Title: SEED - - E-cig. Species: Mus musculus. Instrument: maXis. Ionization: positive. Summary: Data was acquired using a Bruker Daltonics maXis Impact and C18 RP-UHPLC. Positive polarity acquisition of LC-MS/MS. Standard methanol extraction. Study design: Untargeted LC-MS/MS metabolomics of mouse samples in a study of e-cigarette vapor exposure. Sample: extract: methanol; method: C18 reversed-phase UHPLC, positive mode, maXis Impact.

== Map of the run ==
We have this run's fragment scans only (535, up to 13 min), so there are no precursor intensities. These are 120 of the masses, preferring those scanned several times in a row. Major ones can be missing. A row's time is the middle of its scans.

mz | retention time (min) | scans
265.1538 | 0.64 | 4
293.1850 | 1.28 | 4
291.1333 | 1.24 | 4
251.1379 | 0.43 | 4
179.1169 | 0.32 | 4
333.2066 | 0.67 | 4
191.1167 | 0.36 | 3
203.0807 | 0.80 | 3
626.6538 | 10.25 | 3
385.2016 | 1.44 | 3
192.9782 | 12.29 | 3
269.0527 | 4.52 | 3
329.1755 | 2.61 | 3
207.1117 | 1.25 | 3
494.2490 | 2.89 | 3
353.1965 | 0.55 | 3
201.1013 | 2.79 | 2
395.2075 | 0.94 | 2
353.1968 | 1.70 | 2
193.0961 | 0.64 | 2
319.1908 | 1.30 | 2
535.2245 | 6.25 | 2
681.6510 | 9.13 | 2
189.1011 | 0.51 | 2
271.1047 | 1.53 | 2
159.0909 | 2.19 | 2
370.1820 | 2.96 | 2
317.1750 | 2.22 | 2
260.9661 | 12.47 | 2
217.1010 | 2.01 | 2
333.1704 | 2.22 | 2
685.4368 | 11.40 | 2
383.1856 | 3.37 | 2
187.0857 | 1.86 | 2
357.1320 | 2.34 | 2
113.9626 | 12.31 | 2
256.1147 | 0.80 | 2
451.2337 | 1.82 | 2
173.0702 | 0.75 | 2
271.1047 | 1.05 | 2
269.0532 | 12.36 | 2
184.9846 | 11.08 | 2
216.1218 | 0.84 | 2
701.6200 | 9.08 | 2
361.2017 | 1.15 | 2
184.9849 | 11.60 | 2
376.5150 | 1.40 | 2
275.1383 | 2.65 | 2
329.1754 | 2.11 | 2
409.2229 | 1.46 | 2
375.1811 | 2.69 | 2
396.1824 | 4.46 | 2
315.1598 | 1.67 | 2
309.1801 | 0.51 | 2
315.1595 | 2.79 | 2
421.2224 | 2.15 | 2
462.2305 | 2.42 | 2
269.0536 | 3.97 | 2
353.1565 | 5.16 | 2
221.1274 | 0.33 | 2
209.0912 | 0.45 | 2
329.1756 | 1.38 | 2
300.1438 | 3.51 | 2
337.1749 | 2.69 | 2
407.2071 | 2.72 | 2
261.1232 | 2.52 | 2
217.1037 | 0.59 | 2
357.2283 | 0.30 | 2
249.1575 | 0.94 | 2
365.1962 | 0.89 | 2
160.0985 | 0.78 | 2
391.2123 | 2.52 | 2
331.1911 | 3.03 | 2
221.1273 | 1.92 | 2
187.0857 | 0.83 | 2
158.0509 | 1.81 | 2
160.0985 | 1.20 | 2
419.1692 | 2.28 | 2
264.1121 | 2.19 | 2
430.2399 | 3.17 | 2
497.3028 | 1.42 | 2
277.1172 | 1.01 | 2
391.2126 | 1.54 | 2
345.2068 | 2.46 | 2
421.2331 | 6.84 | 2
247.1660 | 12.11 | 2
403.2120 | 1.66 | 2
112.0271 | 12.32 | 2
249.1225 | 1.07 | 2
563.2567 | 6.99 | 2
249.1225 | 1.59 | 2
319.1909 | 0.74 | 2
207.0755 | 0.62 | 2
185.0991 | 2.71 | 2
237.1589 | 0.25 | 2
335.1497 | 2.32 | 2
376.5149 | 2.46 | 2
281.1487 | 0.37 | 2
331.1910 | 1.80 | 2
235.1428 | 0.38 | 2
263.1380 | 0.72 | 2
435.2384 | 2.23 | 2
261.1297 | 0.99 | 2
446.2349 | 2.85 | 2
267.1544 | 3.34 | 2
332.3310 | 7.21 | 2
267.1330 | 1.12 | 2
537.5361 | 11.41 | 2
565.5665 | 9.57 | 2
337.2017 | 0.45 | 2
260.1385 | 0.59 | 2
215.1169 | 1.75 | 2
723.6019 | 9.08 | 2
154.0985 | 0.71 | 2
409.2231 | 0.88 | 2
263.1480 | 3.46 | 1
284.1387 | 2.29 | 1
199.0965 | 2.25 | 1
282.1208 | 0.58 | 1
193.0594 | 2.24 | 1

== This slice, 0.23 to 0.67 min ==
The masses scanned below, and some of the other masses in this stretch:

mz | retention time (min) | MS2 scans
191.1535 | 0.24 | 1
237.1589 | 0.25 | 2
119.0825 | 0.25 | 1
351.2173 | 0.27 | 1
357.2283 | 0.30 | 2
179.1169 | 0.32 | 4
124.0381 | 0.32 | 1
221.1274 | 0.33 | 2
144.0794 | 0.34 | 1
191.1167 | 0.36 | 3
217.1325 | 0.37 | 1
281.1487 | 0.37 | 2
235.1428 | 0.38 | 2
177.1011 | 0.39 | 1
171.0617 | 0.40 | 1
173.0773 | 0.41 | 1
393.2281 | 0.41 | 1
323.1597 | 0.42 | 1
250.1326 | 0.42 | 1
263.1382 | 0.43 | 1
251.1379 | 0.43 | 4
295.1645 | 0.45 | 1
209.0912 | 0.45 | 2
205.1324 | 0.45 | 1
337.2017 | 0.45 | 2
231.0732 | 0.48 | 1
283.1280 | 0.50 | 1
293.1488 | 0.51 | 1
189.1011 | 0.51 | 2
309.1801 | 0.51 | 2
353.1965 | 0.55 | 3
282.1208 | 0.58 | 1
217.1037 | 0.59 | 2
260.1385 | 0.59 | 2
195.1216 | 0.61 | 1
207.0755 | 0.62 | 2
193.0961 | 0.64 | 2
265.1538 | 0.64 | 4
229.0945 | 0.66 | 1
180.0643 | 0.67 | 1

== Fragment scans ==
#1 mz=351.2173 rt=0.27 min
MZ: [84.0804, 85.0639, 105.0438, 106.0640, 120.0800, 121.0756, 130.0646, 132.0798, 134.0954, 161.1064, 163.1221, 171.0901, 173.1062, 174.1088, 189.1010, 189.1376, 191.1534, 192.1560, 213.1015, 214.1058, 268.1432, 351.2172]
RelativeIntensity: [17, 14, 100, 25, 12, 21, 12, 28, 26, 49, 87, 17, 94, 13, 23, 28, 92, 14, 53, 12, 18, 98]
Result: By mass alone: 163.1221 C10H15N2+, 134.0954 C9H12N+, 121.0756 C7H9N2+, 106.0640 C7H8N+, 105.0438 C6H5N2+. Candidate ion formulas, none certain: C20H32ClN2O+ 0.17. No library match.

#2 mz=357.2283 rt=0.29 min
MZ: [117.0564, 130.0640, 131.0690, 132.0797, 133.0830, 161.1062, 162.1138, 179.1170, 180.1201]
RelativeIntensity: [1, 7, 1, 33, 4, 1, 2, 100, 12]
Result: The ion at 179.1170 would be the monomer if this is a proton-bound dimer. No confident formula. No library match.

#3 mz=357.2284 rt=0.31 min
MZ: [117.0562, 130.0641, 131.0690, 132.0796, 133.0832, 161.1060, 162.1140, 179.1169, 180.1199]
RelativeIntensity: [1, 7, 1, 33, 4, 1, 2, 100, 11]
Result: The ion at 179.1169 would be the monomer if this is a proton-bound dimer. No confident formula. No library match.

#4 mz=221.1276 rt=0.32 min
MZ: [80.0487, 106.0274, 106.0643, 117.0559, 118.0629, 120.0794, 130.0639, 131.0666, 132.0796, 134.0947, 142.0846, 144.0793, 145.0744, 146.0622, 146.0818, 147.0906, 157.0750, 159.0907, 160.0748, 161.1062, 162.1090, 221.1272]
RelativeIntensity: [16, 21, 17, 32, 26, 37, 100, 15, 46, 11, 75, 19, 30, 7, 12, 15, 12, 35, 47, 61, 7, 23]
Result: Assigned product ions: 160.0748 C10H10NO+, 145.0744 C9H9N2+, 142.0846 C7H12NO2+, 120.0794 C8H10N+. [M+H]+ of C12H16N2O2, probably 2-methoxy-1-(2-pyridin-3-ylpyrrolidin-1-yl)ethanone, COCC(=O)N1CCCC1c1cccnc1. Estimated probability 0.72.
Ranked candidates for C12H16N2O2 [M+H]+:
  2-methoxy-1-(2-pyridin-3-ylpyrrolidin-1-yl)ethanone, COCC(=O)N1CCCC1c1cccnc1 (0.72)
  other (0.28)

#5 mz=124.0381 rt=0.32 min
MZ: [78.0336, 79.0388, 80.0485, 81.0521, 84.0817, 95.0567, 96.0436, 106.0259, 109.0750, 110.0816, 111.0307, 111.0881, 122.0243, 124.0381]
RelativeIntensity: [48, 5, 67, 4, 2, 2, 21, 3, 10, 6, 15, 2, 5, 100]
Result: Neutral losses: CO (carbon monoxide) to 96.0436, CO2 (carbon dioxide) to 80.0485, CH2O2 (formic acid (or H2O + CO)) to 78.0336. Neutral formula C6H5NO2 ([M+H]+); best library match nicotinic acid, SMILES O=C(O)c1cccnc1. Belongs to Pyridines and derivatives.

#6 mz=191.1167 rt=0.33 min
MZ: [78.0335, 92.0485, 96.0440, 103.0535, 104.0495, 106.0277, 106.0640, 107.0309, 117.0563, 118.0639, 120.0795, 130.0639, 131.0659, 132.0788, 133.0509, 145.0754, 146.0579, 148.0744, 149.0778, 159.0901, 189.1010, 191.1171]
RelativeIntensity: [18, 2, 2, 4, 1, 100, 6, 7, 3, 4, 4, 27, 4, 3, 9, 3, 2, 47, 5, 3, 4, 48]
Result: Peaks explained: 148.0744 C9H10NO+, 106.0277 C6H4NO+, 78.0335 C5H4N+. Ion C11H15N2O+, likely [M+H]+ of C11H14N2O; structure open. Estimated probability 1.00.
Ranked candidates for C11H14N2O [M+H]+:
  (1-methylpyrrolidin-3-yl)-pyridin-3-ylmethanone, CN1CCC(C(=O)c2cccnc2)C1 (0.33)
  other (0.67)

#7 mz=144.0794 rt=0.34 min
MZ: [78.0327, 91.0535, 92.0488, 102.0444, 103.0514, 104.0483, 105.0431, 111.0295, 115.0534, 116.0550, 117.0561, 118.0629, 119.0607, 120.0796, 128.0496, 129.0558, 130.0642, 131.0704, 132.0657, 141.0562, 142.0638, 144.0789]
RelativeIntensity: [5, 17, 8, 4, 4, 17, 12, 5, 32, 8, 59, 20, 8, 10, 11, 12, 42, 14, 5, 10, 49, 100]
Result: Assigned product ions: 115.0534 C9H7+, 104.0483 C7H6N+, 92.0488 C6H6N+, 91.0535 C7H7+, 78.0327 C5H4N+. Ion formula C10H10N+; adduct and structure open. Estimated probability 0.90.

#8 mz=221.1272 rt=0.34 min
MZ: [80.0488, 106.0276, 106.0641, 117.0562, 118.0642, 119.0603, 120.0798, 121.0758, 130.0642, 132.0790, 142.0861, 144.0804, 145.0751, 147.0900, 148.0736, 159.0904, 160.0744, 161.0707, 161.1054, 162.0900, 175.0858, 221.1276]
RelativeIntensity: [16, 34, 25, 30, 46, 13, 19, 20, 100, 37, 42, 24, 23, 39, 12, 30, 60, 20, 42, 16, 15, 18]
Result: Losses from the precursor: C2H6O to 175.0858. Fragment formulas: 160.0744 C10H10NO+, 147.0900 C9H11N2+, 142.0861 C7H12NO2+, 118.0642 C8H8N+, 106.0641 C7H8N+, 106.0276 C6H4NO+. [M+H]+ of C12H16N2O2, probably 2-methoxy-1-(2-pyridin-3-ylpyrrolidin-1-yl)ethanone, COCC(=O)N1CCCC1c1cccnc1. Estimated probability 0.72.
Ranked candidates for C12H16N2O2 [M+H]+:
  2-methoxy-1-(2-pyridin-3-ylpyrrolidin-1-yl)ethanone, COCC(=O)N1CCCC1c1cccnc1 (0.72)
  other (0.28)

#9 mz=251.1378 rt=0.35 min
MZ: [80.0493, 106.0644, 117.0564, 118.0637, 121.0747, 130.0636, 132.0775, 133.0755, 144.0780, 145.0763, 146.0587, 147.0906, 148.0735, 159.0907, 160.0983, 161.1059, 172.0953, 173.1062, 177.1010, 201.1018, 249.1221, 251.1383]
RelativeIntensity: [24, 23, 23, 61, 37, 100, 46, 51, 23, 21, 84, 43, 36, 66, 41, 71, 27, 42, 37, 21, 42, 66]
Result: Assigned ions: 146.0587 C9H8NO+, 133.0755 C8H9N2+, 118.0637 C8H8N+. Ion C13H19N2O3+, likely [M+H]+ of C13H18N2O3; structure open. Estimated probability 0.76.

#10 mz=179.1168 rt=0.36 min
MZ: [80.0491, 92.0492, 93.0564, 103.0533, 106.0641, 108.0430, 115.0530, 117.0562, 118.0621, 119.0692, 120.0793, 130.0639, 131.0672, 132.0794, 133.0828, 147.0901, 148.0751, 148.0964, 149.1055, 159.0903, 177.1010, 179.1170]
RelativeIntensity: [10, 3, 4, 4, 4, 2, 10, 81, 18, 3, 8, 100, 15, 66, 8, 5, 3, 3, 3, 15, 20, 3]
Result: Fragments: 147.0901 C9H11N2+, 120.0793 C8H10N+, 115.0530 C9H7+, 106.0641 C7H8N+, 80.0491 C5H6N+. Ion formula C10H15N2O+; adduct and structure open. Estimated probability 1.00. Likely class: Pyridines and derivatives.

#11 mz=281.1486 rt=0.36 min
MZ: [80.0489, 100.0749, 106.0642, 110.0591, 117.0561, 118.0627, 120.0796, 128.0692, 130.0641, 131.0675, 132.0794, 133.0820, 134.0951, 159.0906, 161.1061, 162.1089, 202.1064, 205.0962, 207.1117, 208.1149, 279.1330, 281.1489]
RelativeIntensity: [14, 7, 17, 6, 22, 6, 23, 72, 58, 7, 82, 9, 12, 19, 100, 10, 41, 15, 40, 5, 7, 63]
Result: Candidate ion formulas, none certain: C14H21N2O4+ 0.76. The first would be C14H20N2O4 as [M+H]+. If C14H21N2O4+: fragment formulas: 207.1117 C11H15N2O2+, 202.1064 C9H16NO4+, 128.0692 C6H10NO2+, 120.0796 C8H10N+. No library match.

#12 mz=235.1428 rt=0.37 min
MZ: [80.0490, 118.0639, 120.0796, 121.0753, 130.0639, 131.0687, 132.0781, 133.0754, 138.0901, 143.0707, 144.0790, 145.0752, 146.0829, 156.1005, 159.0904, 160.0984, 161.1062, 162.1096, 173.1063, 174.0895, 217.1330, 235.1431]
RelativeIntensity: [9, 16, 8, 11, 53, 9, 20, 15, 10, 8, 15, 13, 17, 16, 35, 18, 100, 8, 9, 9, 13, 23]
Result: Fragment formulas: 156.1005 C8H14NO2+, 118.0639 C8H8N+. Ion formula probably C13H19N2O2+. Estimated probability 0.70.

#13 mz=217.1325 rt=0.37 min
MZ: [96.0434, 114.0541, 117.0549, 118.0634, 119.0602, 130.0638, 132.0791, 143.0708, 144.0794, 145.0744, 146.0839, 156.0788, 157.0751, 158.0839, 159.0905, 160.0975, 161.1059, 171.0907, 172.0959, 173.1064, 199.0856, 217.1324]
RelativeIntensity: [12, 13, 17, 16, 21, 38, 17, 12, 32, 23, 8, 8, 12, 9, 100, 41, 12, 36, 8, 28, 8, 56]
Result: Assigned ions: 157.0751 C10H9N2+, 156.0788 C11H10N+, 145.0744 C9H9N2+, 119.0602 C7H7N2+, 118.0634 C8H8N+, 96.0434 C5H6NO+. Ion formula probably C13H17N2O+. Estimated probability 0.70.

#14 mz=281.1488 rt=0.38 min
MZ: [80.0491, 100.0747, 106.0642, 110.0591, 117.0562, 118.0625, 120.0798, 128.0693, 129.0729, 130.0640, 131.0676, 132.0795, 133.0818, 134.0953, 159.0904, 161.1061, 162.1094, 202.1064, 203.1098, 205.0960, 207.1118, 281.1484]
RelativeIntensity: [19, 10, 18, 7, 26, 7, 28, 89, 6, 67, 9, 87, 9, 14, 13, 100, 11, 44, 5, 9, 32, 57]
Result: Candidate ion formulas, none certain: C14H21N2O4+ 0.66. The first would be C14H20N2O4 as [M+H]+. If C14H21N2O4+: assigned ions: 207.1118 C11H15N2O2+, 202.1064 C9H16NO4+, 128.0693 C6H10NO2+. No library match.

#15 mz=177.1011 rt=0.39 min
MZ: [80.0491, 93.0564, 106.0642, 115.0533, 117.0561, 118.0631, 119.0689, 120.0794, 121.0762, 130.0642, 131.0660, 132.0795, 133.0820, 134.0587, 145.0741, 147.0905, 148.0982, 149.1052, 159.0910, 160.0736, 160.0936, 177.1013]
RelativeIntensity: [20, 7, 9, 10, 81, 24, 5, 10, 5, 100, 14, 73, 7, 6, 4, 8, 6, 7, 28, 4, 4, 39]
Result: Fragment formulas: 149.1052 C9H13N2+, 147.0905 C9H11N2+, 120.0794 C8H10N+, 115.0533 C9H7+, 106.0642 C7H8N+, 80.0491 C5H6N+. C10H12N2O, [M+H]+: N-Formylnornicotine or an isomer (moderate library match). C(=O)N1CCCC1c1cccnc1. Compound class: Organoheterocyclic compounds / Pyridines and derivatives.

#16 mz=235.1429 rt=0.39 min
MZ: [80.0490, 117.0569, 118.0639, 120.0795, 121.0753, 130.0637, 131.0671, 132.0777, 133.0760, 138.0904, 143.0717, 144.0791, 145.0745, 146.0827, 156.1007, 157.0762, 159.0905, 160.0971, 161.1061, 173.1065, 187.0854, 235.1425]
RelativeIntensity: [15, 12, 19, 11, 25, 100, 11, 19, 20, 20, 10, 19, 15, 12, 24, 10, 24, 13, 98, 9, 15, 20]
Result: Assigned product ions: 156.1007 C8H14NO2+, 138.0904 C8H12NO+, 121.0753 C7H9N2+, 118.0639 C8H8N+. Ion formula probably C13H19N2O2+. Estimated probability 0.70.

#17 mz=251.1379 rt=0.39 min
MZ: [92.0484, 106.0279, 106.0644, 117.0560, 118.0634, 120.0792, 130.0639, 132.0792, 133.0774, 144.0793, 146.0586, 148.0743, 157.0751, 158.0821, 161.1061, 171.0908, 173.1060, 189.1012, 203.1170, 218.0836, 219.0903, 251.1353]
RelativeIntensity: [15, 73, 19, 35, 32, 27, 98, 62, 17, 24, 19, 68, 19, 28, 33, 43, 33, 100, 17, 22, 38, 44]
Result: Assigned ions: 189.1012 C11H13N2O+, 148.0743 C9H10NO+, 118.0634 C8H8N+, 106.0279 C6H4NO+. Ion formula probably C13H19N2O3+. Estimated probability 0.61.

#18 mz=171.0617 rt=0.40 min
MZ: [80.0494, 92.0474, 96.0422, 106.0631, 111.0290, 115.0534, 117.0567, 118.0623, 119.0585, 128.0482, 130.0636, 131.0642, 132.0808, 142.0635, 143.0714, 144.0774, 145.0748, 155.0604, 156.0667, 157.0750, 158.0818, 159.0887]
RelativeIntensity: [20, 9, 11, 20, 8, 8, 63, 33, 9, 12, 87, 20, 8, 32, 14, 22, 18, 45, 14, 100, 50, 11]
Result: No confident formula. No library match.

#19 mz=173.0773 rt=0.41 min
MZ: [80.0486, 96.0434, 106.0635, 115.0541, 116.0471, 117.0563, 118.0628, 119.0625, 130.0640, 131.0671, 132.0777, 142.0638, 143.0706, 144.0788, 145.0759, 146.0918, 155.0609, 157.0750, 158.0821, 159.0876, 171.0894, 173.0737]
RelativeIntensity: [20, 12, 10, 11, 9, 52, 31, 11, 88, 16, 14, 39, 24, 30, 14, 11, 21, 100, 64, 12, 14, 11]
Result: By mass alone: 96.0434 C5H6NO+, 80.0486 C5H6N+. No confident formula. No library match.

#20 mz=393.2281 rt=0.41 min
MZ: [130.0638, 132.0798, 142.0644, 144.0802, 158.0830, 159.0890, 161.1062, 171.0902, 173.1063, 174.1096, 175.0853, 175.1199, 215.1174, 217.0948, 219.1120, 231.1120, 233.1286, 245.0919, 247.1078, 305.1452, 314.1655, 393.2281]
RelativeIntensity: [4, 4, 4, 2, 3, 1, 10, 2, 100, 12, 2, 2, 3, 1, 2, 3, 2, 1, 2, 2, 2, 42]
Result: No confident formula. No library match.

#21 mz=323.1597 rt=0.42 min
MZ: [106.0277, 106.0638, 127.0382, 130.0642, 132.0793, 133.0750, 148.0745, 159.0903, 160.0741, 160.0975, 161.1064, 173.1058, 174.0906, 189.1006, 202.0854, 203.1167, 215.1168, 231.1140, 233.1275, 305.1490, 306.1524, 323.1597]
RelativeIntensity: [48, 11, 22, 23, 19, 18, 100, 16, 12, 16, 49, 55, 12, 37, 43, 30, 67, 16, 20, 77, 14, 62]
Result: Losses from the precursor: H2O to 305.1490. By mass alone: 133.0750 C8H9N2+, 127.0382 C6H7O3+, 106.0638 C7H8N+. Candidate ion formulas, none certain: C17H19N6O+ 0.31. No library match.

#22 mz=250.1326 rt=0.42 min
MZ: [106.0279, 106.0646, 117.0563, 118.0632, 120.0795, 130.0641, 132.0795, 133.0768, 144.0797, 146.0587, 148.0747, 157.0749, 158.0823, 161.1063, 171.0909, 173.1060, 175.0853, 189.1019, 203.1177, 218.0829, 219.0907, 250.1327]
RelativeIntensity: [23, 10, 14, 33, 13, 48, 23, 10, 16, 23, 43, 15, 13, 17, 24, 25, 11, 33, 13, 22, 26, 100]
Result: Losses from the precursor: CH5N to 219.0907. By mass alone: 157.0749 C10H9N2+, 120.0795 C8H10N+, 106.0646 C7H8N+. Commonly read as 120.0795 (phenylalanine immonium), though other structures fit. No confident formula. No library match.

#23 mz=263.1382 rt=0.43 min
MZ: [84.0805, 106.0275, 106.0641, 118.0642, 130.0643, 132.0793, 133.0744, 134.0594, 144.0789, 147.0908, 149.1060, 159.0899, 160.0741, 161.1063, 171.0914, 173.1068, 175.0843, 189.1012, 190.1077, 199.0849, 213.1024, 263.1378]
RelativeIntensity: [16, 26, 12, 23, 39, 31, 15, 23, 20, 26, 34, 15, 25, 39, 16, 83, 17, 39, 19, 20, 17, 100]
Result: By mass alone: 149.1060 C9H13N2+, 147.0908 C9H11N2+, 133.0744 C8H9N2+, 118.0642 C8H8N+, 84.0805 C5H10N+. Commonly read as 84.0805 (lysine or pipecolate immonium), though other structures fit. No confident formula. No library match.

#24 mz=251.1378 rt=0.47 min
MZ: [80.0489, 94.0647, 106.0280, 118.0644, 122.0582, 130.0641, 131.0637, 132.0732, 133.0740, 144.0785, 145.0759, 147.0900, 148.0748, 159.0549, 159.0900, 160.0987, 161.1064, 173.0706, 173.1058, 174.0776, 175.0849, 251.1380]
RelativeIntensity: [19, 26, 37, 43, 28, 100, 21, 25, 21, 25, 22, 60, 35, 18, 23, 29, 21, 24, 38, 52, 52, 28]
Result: Fragments: 175.0849 C10H11N2O+, 148.0748 C9H10NO+, 147.0900 C9H11N2+, 122.0582 C7H8NO+, 118.0644 C8H8N+, 106.0280 C6H4NO+. Ion formula probably C13H19N2O3+. Estimated probability 0.55.

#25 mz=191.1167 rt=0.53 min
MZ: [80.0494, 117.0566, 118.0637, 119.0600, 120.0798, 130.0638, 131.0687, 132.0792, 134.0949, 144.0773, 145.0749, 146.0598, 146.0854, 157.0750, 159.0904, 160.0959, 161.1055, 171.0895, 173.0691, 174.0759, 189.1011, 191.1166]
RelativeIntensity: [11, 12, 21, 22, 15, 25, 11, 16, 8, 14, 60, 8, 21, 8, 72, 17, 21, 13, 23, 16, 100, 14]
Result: Losses from the precursor: C2H6O to 145.0749. Assigned ions: 145.0749 C9H9N2+, 120.0798 C8H10N+, 119.0600 C7H7N2+, 118.0637 C8H8N+. Ion C11H15N2O+, likely [M+H]+ of C11H14N2O; structure open. Estimated probability 0.87.
Ranked candidates for C11H14N2O [M+H]+:
  2-(Pyridin-3-yl)piperidine-1-carbaldehyde, O=CN1CCCCC1c1cccnc1 (0.18)
  Cytisine, O=c1cccc2n1CC1CNCC2C1 (0.06)
  other (0.76)

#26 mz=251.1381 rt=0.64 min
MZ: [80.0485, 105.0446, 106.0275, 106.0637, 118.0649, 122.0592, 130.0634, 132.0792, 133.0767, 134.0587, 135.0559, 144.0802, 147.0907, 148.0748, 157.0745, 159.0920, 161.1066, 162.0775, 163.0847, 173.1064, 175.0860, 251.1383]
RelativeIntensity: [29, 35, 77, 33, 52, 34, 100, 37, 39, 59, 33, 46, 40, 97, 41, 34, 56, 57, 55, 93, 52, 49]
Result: By mass alone: 147.0907 C9H11N2+, 122.0592 C7H8NO+, 106.0637 C7H8N+, 105.0446 C6H5N2+, 80.0485 C5H6N+. No confident formula. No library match.

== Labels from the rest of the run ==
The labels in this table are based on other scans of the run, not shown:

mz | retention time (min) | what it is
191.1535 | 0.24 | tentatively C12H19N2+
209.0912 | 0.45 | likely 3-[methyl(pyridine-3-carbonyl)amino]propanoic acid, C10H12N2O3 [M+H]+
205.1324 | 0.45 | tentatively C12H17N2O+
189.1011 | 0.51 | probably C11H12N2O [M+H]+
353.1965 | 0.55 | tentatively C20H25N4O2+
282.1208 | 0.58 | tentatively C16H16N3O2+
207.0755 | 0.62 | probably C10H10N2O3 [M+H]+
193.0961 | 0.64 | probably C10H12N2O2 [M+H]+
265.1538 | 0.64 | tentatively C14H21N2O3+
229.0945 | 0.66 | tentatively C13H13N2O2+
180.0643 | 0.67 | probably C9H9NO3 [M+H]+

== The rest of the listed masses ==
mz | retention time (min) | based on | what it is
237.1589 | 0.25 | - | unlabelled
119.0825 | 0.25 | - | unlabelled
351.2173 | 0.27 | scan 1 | unlabelled
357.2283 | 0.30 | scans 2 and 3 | unlabelled
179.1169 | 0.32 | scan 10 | C10H15N2O+
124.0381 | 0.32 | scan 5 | putatively nicotinic acid, C6H5NO2 [M+H]+
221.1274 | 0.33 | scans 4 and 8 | likely 2-methoxy-1-(2-pyridin-3-ylpyrrolidin-1-yl)ethanone, C12H16N2O2 [M+H]+
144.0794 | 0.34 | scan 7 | C10H10N+
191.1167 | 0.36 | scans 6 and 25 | probably C11H14N2O [M+H]+
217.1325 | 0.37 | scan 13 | tentatively C13H17N2O+
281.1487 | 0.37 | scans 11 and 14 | unlabelled
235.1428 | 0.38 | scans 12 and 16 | tentatively C13H19N2O2+
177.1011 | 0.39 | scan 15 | tentatively N-Formylnornicotine or an isomer, C10H12N2O [M+H]+
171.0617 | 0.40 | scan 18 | unlabelled
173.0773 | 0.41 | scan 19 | unlabelled
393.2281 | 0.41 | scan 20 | unlabelled
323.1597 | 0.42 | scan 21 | unlabelled
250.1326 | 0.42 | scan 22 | unlabelled
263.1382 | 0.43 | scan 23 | unlabelled
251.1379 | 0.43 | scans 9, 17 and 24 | probably C13H18N2O3 [M+H]+
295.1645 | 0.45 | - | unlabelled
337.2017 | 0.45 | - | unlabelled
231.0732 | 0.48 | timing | probably [M+Na]+ of the molecule that gives 209.0912 (C10H12N2O3)
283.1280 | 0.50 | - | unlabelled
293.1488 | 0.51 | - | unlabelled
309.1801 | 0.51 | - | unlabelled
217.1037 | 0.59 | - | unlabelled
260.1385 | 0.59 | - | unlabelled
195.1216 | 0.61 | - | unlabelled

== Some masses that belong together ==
- At 0.45 min, 2 masses probably come from one molecule, likely 3-[methyl(pyridine-3-carbonyl)amino]propanoic acid (C10H12N2O3): 209.0912 [M+H]+ and 231.0732 [M+Na]+.